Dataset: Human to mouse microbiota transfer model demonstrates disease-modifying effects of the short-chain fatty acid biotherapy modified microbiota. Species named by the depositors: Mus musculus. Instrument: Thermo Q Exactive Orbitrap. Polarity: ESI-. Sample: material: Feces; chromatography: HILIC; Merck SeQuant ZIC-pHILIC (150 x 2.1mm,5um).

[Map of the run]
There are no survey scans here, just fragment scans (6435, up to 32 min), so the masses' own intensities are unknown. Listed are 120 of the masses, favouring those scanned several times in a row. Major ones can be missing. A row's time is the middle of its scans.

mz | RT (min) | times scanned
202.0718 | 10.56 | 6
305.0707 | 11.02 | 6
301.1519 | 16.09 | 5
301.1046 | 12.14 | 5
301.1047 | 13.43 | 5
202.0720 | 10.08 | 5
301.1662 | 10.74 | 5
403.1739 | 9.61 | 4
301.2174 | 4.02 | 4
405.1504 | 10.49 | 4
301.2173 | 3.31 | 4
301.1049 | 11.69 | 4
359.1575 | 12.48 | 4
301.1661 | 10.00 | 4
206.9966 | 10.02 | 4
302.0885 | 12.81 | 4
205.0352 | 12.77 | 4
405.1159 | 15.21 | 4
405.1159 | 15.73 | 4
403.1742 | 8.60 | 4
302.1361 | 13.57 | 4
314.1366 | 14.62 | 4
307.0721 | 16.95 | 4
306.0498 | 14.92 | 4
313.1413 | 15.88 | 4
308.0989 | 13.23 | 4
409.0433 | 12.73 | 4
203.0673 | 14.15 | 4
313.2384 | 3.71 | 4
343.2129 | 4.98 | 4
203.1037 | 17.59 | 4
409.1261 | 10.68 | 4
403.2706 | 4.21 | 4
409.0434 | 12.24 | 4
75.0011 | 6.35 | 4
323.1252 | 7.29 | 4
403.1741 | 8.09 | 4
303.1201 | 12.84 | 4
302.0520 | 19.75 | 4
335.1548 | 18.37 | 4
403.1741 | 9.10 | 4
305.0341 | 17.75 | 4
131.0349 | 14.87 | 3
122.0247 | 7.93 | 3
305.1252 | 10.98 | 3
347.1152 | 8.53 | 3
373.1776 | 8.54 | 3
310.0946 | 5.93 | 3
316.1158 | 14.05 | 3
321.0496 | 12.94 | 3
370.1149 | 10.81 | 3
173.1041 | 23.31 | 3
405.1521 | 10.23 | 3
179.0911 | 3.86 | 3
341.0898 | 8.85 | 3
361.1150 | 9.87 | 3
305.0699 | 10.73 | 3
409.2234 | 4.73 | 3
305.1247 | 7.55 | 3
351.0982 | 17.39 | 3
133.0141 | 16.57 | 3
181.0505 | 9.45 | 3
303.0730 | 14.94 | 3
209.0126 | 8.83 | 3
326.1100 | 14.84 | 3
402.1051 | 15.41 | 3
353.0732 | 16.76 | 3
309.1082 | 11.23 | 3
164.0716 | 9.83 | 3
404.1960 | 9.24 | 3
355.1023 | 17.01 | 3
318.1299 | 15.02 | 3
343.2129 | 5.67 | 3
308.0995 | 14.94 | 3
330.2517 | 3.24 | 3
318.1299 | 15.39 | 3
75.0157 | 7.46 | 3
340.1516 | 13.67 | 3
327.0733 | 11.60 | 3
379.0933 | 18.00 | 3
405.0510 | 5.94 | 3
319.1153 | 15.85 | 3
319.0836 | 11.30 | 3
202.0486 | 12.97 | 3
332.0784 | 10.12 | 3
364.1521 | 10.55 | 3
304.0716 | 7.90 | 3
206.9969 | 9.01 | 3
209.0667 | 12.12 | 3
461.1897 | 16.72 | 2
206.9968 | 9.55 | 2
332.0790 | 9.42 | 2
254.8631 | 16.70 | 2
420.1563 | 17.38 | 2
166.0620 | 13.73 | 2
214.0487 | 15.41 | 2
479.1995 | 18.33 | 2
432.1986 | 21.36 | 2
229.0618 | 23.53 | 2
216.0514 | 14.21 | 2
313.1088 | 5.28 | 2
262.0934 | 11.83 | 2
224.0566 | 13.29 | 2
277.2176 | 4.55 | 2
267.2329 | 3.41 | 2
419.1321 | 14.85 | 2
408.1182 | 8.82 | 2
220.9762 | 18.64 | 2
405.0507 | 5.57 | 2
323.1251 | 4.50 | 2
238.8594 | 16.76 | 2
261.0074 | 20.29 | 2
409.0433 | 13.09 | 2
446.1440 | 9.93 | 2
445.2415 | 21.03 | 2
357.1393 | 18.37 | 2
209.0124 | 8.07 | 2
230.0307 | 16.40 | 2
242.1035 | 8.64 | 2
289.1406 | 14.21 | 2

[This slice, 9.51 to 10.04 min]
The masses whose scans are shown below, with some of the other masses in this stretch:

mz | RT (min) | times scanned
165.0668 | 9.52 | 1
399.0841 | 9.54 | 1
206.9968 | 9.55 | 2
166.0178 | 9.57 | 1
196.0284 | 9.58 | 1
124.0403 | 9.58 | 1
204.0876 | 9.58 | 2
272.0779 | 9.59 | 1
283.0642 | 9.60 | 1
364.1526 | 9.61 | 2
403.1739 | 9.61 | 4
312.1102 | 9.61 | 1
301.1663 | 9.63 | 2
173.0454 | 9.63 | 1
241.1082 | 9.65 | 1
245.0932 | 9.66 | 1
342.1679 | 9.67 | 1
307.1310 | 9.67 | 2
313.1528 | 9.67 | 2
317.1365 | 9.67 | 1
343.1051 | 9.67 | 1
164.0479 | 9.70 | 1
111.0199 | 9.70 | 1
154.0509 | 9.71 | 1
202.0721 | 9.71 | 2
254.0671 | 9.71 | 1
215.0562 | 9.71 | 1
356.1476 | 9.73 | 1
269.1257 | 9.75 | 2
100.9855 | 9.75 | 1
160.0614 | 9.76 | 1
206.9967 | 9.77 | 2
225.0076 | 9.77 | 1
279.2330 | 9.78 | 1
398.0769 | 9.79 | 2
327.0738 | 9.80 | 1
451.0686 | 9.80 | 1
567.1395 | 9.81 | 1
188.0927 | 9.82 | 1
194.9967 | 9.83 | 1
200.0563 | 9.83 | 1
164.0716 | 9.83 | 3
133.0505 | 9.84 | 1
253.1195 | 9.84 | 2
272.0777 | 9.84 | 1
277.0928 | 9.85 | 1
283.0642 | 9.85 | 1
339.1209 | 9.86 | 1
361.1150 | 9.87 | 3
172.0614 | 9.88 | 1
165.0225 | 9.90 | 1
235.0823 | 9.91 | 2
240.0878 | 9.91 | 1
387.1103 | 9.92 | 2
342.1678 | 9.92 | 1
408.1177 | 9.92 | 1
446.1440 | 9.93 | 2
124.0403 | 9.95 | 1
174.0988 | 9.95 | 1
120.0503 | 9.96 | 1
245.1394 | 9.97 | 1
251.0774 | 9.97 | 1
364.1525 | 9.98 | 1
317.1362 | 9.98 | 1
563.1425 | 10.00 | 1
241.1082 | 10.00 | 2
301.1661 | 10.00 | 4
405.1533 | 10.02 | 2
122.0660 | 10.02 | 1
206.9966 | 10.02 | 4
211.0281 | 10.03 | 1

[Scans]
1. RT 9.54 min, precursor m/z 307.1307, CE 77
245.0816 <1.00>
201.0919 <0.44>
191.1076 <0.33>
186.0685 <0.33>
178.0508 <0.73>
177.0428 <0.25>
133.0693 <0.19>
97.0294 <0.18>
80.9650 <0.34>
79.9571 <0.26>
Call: By mass alone: 97.0294 C5H5O2-. Tentative formulas, best first: C15H19N2O5- 0.18. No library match. The spectrum may be mixed.

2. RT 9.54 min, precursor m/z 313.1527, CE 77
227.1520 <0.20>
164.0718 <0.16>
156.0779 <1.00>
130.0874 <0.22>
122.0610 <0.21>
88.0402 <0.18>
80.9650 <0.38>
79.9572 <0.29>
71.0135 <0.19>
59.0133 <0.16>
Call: By mass alone: 156.0779 C6H10N3O2-, 130.0874 C6H12NO2-, 122.0610 C7H8NO-, 88.0402 C3H6NO2-, 71.0135 C3H3O2-, 59.0133 C2H3O2-. No formula scored well. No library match. The spectrum may be mixed.

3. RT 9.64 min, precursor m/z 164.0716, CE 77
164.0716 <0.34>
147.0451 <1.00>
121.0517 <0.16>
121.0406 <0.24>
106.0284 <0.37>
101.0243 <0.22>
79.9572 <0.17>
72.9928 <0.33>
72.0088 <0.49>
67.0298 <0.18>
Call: Ion C9H10NO2-, likely [M-H]- of C9H11NO2; structure open. The spectrum may be mixed.

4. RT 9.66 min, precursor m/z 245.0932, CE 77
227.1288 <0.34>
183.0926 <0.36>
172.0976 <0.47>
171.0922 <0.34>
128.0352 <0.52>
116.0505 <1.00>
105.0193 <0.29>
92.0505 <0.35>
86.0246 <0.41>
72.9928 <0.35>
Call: Losses from the precursor: C2H2O3 to 171.0922, C5H7NO3 to 116.0505. By mass alone: 171.0922 C11H11N2-, 116.0505 C8H6N-, 92.0505 C6H6N-, 86.0246 C3H4NO2-, 72.9928 C2HO3-. No formula scored well. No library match. The spectrum may be mixed.

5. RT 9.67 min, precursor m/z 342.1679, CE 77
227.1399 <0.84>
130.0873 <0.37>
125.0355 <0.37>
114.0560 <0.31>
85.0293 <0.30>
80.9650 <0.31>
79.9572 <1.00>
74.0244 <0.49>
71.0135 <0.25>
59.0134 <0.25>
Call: By mass alone: 130.0873 C6H12NO2-, 125.0355 C5H5N2O2-, 114.0560 C5H8NO2-, 85.0293 C4H5O2-, 74.0244 C2H4NO2-, 71.0135 C3H3O2-, 59.0134 C2H3O2-. No formula scored well. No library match. The spectrum may be mixed.

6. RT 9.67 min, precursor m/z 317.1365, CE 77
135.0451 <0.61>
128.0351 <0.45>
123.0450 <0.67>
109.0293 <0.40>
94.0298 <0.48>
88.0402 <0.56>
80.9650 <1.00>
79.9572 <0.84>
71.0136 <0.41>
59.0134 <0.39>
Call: By mass alone: 128.0351 C5H6NO3-, 123.0450 C7H7O2-, 109.0293 C6H5O2-, 94.0298 C5H4NO-, 88.0402 C3H6NO2-, 71.0136 C3H3O2-, 59.0134 C2H3O2-. No formula scored well. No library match. The spectrum may be mixed.

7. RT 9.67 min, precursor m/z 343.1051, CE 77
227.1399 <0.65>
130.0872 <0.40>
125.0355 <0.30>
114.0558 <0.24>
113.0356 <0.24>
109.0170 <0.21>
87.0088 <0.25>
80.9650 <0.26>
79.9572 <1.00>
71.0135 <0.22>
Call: By mass alone: 130.0872 C6H12NO2-, 125.0355 C5H5N2O2-, 114.0558 C5H8NO2-, 113.0356 C4H5N2O2-, 87.0088 C3H3O3-, 71.0135 C3H3O2-. No formula scored well. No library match. The spectrum may be mixed.

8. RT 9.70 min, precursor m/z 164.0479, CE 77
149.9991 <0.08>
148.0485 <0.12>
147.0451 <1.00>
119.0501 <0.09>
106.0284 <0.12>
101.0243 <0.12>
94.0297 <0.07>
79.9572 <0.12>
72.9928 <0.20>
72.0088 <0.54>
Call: By mass alone: 94.0297 C5H4NO-, 72.0088 C2H2NO2-. Tentative formulas, best first: C5H11NO3P- 0.57; C6H11ClNO2- 0.13. If right, neutral C5H12NO3P, [M-H]-. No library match. The spectrum may be mixed.

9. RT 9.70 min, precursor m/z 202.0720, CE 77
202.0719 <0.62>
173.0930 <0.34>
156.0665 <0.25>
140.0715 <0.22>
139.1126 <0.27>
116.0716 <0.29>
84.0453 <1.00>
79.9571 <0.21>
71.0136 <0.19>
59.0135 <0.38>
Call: Composition C8H12NO5-; not identified further. (p = 0.99).
Annotated peaks: 202.0719 precursor; 156.0665 C7H10NO3- (loss of CH2O2); 140.0715 C7H10NO2- (loss of CH2O3); 116.0716 C5H10NO2- (loss of C3H2O3); 84.0453 C4H6NO-; 71.0136 C3H3O2-; 59.0135 C2H3O2-

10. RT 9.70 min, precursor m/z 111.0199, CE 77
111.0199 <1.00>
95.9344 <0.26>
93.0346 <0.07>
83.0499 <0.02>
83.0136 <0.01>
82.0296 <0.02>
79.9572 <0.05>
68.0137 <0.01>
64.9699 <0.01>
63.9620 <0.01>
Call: Reads as inorganic or metal-containing ion. (p = 0.80)

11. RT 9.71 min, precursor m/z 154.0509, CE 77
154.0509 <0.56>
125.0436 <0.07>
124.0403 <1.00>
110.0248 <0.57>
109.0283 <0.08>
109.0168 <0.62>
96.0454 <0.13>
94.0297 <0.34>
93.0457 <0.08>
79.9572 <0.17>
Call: Composition C7H8NO3-; not identified further. (p = 0.99).
Annotated peaks: 154.0509 precursor; 124.0403 C6H6NO2- (loss of CH2O); 110.0248 C5H4NO2- (loss of C2H4O); 109.0168 C5H3NO2-•; 96.0454 C5H6NO- (loss of C2H2O2); 94.0297 C5H4NO- (loss of C2H4O2)

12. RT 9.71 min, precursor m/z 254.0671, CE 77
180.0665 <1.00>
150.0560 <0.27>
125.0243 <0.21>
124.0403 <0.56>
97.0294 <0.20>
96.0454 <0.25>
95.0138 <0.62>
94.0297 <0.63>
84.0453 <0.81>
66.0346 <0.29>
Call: Ion C11H12NO6-, likely [M-H]- of C11H13NO6; structure open. (p = 0.77).
Annotated peaks: 180.0665 C9H10NO3- (loss of C2H2O3); 150.0560 C8H8NO2-; 125.0243 C6H5O3-; 124.0403 C6H6NO2-; 97.0294 C5H5O2-; 96.0454 C5H6NO-; 95.0138 C5H3O2-; 94.0297 C5H4NO-; 84.0453 C4H6NO-; 66.0346 C4H4N-

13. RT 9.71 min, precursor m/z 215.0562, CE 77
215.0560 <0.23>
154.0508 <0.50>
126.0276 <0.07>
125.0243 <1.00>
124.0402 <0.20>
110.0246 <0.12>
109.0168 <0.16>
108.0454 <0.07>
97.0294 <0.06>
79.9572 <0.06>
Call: Ion C9H11O6-, likely [M-H]- of C9H12O6; structure open. (p = 0.97).
Annotated peaks: 215.0560 precursor; 125.0243 C6H5O3- (loss of C3H6O3); 97.0294 C5H5O2-

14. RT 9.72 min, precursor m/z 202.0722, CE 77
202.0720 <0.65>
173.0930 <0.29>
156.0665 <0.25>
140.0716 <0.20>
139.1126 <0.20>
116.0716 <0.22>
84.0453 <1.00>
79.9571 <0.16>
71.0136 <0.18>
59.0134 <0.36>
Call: Composition C8H12NO5-; not identified further. (p = 0.99).
Annotated peaks: 202.0720 precursor; 156.0665 C7H10NO3- (loss of CH2O2); 140.0716 C7H10NO2- (loss of CH2O3); 116.0716 C5H10NO2- (loss of C3H2O3); 84.0453 C4H6NO-; 71.0136 C3H3O2-; 59.0134 C2H3O2-

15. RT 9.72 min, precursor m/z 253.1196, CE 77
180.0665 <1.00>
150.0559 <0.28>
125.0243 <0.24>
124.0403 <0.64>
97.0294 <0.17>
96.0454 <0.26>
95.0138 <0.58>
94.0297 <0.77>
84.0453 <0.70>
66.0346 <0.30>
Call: Ion formula probably C12H17N2O4-. (p = 0.58).
Candidates for C12H18N2O4 [M-H]-, with the chance of each: pyrraline, NC(CCCCn1c(C=O)ccc1CO)C(=O)O, p=0.21; other, p=0.79
Annotated peaks: 180.0665 C9H10NO3- (loss of C3H7NO); 150.0559 C8H8NO2-; 125.0243 C6H5O3-; 124.0403 C6H6NO2-; 97.0294 C5H5O2-; 96.0454 C5H6NO-; 95.0138 C5H3O2-; 94.0297 C5H4NO-; 84.0453 C4H6NO-; 66.0346 C4H4N-

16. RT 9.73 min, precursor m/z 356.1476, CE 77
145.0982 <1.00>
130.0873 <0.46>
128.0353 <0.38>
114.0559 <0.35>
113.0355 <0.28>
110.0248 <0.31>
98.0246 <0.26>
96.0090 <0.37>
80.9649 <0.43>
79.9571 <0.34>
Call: By mass alone: 145.0982 C6H13N2O2-, 130.0873 C6H12NO2-, 128.0353 C5H6NO3-, 114.0559 C5H8NO2-, 113.0355 C4H5N2O2-, 110.0248 C5H4NO2-, 98.0246 C4H4NO2-, 96.0090 C4H2NO2-. No formula scored well. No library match. The spectrum may be mixed.

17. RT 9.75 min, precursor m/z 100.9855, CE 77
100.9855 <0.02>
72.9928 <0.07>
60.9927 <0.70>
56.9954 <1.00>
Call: Losses from the precursor: CO2 to 56.9954. No formula scored well. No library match.

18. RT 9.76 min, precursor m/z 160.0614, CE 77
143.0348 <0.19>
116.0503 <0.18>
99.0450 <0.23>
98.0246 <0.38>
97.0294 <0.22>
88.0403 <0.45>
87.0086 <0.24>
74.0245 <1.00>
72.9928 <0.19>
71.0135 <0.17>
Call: Tentatively N-acetyl-threonine, CC(=O)NC(C(=O)O)C(C)O or a related isomer (C6H11NO4, [M-H]-). (p = 0.59).
Candidates for C6H11NO4 [M-H]-, with the chance of each: N-acetyl-threonine, CC(=O)NC(C(=O)O)C(C)O, p=0.44; other, p=0.56
Annotated peaks: 143.0348 C6H7O4- (loss of NH3); 99.0450 C5H7O2- (loss of CH3NO2); 98.0246 C4H4NO2- (loss of C2H6O2); 97.0294 C5H5O2- (loss of CH5NO2); 88.0403 C3H6NO2- (loss of C3H4O2); 87.0086 C3H3O3- (loss of C3H7NO); 74.0245 C2H4NO2- (loss of C4H6O2); 72.9928 C2HO3- (loss of C4H9NO); 71.0135 C3H3O2- (loss of C3H7NO2)

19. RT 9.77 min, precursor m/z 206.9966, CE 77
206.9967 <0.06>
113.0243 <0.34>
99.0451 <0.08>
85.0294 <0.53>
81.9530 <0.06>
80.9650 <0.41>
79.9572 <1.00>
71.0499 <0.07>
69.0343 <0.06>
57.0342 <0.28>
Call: Composition C6H7O6S-; not identified further. (p = 1.00).
Annotated peaks: 206.9967 precursor; 113.0243 C5H5O3- (loss of CH2O3S); 99.0451 C5H7O2-; 85.0294 C4H5O2-; 80.9650 HO3S-; 71.0499 C4H7O-; 69.0343 C4H5O-; 57.0342 C3H5O-

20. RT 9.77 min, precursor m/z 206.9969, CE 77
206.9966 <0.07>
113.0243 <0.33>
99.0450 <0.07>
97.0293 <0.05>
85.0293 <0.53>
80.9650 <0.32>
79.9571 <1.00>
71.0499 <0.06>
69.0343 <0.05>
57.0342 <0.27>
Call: Composition C6H7O6S-; not identified further. (p = 1.00).
Annotated peaks: 206.9966 precursor; 113.0243 C5H5O3- (loss of CH2O3S); 99.0450 C5H7O2-; 97.0293 C5H5O2-; 85.0293 C4H5O2-; 80.9650 HO3S-; 71.0499 C4H7O-; 69.0343 C4H5O-; 57.0342 C3H5O-

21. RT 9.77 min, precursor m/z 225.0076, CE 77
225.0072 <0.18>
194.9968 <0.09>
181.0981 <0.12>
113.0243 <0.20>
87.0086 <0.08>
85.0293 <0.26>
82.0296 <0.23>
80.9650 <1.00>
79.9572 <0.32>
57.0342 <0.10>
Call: Ion C6H9O7S-, likely [M-H]- of C6H10O7S; structure open. (p = 0.98).
Annotated peaks: 225.0072 precursor; 194.9968 C5H7O6S- (loss of CH2O); 113.0243 C5H5O3-; 87.0086 C3H3O3-; 85.0293 C4H5O2-; 80.9650 HO3S-; 57.0342 C3H5O-

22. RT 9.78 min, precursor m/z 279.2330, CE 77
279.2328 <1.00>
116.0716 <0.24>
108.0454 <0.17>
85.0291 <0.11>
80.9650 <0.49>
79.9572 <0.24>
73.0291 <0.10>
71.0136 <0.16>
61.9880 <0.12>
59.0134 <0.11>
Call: Ion formula probably C18H31O2-.

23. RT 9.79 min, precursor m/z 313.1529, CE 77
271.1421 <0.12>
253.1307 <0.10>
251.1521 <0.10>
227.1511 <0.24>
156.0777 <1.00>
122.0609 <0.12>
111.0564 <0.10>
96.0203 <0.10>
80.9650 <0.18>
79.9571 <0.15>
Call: Losses from the precursor: C2H2O to 271.1421. By mass alone: 156.0777 C6H10N3O2-, 122.0609 C7H8NO-, 111.0564 C5H7N2O-, 96.0203 C3H2N3O-. No formula scored well. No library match.

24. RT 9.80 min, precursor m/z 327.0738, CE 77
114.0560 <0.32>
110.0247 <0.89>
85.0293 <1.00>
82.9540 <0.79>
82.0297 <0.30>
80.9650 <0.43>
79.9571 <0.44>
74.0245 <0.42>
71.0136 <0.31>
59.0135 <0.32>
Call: By mass alone: 114.0560 C5H8NO2-, 110.0247 C5H4NO2-, 85.0293 C4H5O2-, 82.0297 C4H4NO-, 74.0245 C2H4NO2-, 71.0136 C3H3O2-, 59.0135 C2H3O2-. No formula scored well. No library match. The spectrum may be mixed.

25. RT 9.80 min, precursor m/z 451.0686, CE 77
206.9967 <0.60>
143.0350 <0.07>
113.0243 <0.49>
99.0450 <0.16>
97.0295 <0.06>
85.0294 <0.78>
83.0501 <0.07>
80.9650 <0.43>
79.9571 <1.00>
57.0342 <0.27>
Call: By mass alone: 143.0350 C6H7O4-, 113.0243 C5H5O3-, 99.0450 C5H7O2-, 97.0295 C5H5O2-, 85.0294 C4H5O2-, 83.0501 C5H7O-, 57.0342 C3H5O-. Tentative formulas, best first: C20H19O10S- 0.11. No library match.

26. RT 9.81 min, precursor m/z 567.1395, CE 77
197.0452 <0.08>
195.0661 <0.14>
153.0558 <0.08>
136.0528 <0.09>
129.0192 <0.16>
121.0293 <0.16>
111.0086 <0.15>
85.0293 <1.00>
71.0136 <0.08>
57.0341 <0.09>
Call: By mass alone: 153.0558 C8H9O3-, 129.0192 C5H5O4-, 111.0086 C5H3O3-, 85.0293 C4H5O2-, 71.0136 C3H3O2-, 57.0341 C3H5O-. Tentative formulas, best first: C23H27N4O11S- 0.21. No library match.

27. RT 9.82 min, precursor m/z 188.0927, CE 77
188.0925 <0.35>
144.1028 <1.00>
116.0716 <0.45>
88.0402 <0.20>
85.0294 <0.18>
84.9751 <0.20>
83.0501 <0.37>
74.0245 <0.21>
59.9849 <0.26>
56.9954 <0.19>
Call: Composition C8H14NO4-; not identified further. (p = 0.99).
Annotated peaks: 188.0925 precursor; 144.1028 C7H14NO2- (loss of CO2); 116.0716 C5H10NO2- (loss of C3H4O2); 88.0402 C3H6NO2-; 85.0294 C4H5O2-; 83.0501 C5H7O-; 74.0245 C2H4NO2-

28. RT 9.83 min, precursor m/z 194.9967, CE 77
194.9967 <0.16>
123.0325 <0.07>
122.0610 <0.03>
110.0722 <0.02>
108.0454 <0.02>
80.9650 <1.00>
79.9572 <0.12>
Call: Ion C5H7O6S-, likely [M-H]- of C5H8O6S; structure open. (p = 0.98).
Annotated peaks: 194.9967 precursor; 80.9650 HO3S-

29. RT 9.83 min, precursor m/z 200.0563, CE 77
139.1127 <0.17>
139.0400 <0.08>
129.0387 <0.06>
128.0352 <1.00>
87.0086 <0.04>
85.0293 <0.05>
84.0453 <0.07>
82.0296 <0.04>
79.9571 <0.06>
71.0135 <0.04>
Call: Ion formula probably C8H10NO5-. (p = 0.90). Likely class: Carboxylic acids and derivatives.
Annotated peaks: 139.0400 C7H7O3- (loss of CH3NO2); 128.0352 C5H6NO3- (loss of C3H4O2); 85.0293 C4H5O2-; 84.0453 C4H6NO-; 71.0135 C3H3O2-

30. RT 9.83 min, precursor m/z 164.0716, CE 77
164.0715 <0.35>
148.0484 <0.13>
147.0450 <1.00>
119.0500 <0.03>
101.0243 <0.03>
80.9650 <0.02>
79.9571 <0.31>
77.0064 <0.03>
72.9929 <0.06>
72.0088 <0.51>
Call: C9H11NO2, seen as [M-H]-. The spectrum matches Phenylalanine, NC(Cc1ccccc1)C(=O)O (MSI level 2).
Annotated peaks: 164.0715 precursor; 147.0450 C9H7O2- (loss of NH3); 119.0500 C8H7O- (loss of CH3NO); 72.0088 C2H2NO2- (loss of C7H8)

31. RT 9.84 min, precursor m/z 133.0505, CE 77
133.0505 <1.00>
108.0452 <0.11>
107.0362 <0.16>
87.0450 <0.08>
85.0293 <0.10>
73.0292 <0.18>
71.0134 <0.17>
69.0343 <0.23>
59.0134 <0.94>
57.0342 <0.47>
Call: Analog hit: Mevalonate | CC(O)(CCO)CC(=O)O | [M-H]- | delta -14.0157 | -CH2. That gives C5H10O4 ([M-H]-). The formula is firmer than the structure.
Annotated peaks: 133.0505 precursor; 87.0450 C4H7O2- (loss of CH2O2); 85.0293 C4H5O2- (loss of CH4O2); 73.0292 C3H5O2- (loss of C2H4O2); 71.0134 C3H3O2- (loss of C2H6O2); 69.0343 C4H5O- (loss of CH2O2 + H2O); 59.0134 C2H3O2- (loss of C3H6O2); 57.0342 C3H5O- (loss of C2H4O3)

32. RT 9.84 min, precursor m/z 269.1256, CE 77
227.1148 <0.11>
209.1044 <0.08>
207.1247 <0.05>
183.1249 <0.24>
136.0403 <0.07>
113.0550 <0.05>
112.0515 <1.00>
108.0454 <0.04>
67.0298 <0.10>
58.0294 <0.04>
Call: Ion C11H17N4O4-, likely [M-H]- of C11H18N4O4; structure open. (p = 0.77).
Candidates for C11H18N4O4 [M-H]-, with the chance of each: CC(=O)NC(CCCN=C1NC(=O)C(C)N1)C(=O)O (in silico), p=0.20; other, p=0.80
Annotated peaks: 227.1148 C9H15N4O3- (loss of C2H2O); 209.1044 C9H13N4O2- (loss of C2H4O2); 207.1247 C10H15N4O- (loss of CH2O3); 183.1249 C8H15N4O- (loss of C3H2O3); 136.0403 C7H6NO2-; 112.0515 C4H6N3O-; 108.0454 C6H6NO-; 67.0298 C3H3N2-

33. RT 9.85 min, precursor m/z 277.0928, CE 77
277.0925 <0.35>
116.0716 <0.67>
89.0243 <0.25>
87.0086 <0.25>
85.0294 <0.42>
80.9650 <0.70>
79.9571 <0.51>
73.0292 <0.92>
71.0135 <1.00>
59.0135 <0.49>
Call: Composition C11H17O8-; not identified further. (p = 0.93).
Annotated peaks: 277.0925 precursor; 89.0243 C3H5O3-; 87.0086 C3H3O3-; 85.0294 C4H5O2-; 73.0292 C3H5O2-; 71.0135 C3H3O2-; 59.0135 C2H3O2-

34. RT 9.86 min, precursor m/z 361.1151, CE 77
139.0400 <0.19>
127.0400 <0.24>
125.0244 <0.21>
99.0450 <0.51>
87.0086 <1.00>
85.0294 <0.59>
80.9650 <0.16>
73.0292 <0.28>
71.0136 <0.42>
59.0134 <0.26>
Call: Tentative formulas, best first: C16H17N4O6- 0.59; C15H21O10- 0.34. If right, neutral C16H18N4O6, [M-H]-. Assuming C16H17N4O6-: fragment formulas: 139.0400 C7H7O3-, 127.0400 C6H7O3-, 125.0244 C6H5O3-, 99.0450 C5H7O2-, 87.0086 C3H3O3-, 85.0294 C4H5O2-, 73.0292 C3H5O2-, 71.0136 C3H3O2-, 59.0134 C2H3O2-. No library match. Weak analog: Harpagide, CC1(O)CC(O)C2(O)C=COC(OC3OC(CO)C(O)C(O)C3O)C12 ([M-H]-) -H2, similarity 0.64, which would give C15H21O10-.

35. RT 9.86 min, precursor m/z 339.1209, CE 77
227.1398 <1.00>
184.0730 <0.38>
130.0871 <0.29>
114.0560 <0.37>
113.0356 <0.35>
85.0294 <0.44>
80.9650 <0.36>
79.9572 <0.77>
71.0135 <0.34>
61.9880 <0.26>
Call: By mass alone: 130.0871 C6H12NO2-, 114.0560 C5H8NO2-, 113.0356 C4H5N2O2-, 85.0294 C4H5O2-, 71.0135 C3H3O2-. No formula scored well. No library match. The spectrum may be mixed.

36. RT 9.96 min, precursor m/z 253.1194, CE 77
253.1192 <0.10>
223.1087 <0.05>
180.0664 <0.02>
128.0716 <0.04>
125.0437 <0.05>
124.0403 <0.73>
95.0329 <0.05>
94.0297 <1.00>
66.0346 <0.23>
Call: Ion C12H17N2O4-, likely [M-H]- of C12H18N2O4; structure open. (p = 0.97).
Candidates for C12H18N2O4 [M-H]-, with the chance of each: pyrraline, NC(CCCCn1c(C=O)ccc1CO)C(=O)O, p=0.08; O=Cc1ccc(CO)n1CCCC(=O)NCCO (in silico), p=0.03; other, p=0.89
Annotated peaks: 253.1192 precursor; 223.1087 C11H15N2O3- (loss of CH2O); 128.0716 C6H10NO2-; 124.0403 C6H6NO2-; 94.0297 C5H4NO-; 66.0346 C4H4N-

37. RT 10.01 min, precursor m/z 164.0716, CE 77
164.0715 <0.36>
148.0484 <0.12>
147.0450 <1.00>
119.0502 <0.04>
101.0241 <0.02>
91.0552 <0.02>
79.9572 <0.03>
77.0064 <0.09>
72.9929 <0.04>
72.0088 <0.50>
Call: Phenylalanine, C9H11NO2, [M-H]-, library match (level 2). SMILES C(c1ccccc1)C(N)C(=O)O Regioisomers cannot be ruled out by MS2.
Annotated peaks: 164.0715 precursor; 147.0450 C9H7O2- (loss of NH3); 119.0502 C8H7O- (loss of CH3NO); 91.0552 C7H7- (*Cc1ccccc1); 72.0088 C2H2NO2- (loss of C7H8)

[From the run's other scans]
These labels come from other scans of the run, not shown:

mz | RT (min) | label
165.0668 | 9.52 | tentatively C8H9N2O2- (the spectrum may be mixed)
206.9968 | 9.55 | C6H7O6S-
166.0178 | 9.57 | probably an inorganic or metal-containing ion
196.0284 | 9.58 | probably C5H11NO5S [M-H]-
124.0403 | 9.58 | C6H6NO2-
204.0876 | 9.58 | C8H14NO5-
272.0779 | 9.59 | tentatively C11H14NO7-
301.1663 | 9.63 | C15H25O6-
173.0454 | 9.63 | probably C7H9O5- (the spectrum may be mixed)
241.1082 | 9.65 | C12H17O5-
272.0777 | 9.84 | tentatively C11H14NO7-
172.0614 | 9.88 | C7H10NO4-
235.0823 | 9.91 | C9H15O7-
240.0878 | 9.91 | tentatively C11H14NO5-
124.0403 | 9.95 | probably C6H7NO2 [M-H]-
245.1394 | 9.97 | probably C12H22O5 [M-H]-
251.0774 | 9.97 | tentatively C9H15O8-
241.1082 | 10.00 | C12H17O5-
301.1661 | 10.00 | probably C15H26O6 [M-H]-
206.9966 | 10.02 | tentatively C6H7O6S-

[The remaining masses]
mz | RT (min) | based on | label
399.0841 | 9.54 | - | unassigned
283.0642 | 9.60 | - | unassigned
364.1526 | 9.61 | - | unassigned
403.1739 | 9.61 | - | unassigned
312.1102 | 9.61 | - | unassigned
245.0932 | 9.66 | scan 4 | unassigned
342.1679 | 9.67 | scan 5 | unassigned
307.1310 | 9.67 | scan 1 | unassigned
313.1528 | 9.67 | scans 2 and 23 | unassigned
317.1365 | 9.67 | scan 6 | unassigned
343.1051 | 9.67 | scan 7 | unassigned
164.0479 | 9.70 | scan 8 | unassigned
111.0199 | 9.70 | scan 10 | probably an inorganic or metal-containing ion
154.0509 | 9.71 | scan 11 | C7H8NO3-
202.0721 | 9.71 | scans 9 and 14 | C8H12NO5-
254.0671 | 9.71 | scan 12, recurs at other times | probably C11H13NO6 [M-H]- (perhaps background, or a peak's tail)
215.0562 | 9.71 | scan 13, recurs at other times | probably C9H12O6 [M-H]- (perhaps background, or a peak's tail)
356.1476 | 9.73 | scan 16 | unassigned
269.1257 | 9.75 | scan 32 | probably C11H18N4O4 [M-H]-
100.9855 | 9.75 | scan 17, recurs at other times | unassigned (perhaps background, or a peak's tail)
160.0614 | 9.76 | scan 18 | tentatively N-acetyl-threonine or an isomer, C6H11NO4 [M-H]-
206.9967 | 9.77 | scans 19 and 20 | C6H7O6S-
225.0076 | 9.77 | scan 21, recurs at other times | probably C6H10O7S [M-H]- (perhaps background, or a peak's tail)
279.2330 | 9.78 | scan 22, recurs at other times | tentatively C18H31O2- (perhaps background, or a peak's tail)
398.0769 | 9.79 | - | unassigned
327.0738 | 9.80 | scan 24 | unassigned
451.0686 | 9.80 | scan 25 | unassigned
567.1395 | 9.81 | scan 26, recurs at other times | unassigned (perhaps background, or a peak's tail)
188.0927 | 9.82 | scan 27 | C8H14NO4-
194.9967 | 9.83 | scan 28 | probably C5H8O6S [M-H]-
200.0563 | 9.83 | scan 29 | tentatively C8H10NO5-
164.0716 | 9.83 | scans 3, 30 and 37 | putatively Phenylalanine, C9H11NO2 [M-H]-
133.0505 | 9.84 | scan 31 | probably C5H10O4 [M-H]-
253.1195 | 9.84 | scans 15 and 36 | probably C12H18N2O4 [M-H]-
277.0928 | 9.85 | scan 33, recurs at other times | C11H17O8- (perhaps background, or a peak's tail)
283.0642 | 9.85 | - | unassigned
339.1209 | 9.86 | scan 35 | unassigned
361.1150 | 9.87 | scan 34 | unassigned
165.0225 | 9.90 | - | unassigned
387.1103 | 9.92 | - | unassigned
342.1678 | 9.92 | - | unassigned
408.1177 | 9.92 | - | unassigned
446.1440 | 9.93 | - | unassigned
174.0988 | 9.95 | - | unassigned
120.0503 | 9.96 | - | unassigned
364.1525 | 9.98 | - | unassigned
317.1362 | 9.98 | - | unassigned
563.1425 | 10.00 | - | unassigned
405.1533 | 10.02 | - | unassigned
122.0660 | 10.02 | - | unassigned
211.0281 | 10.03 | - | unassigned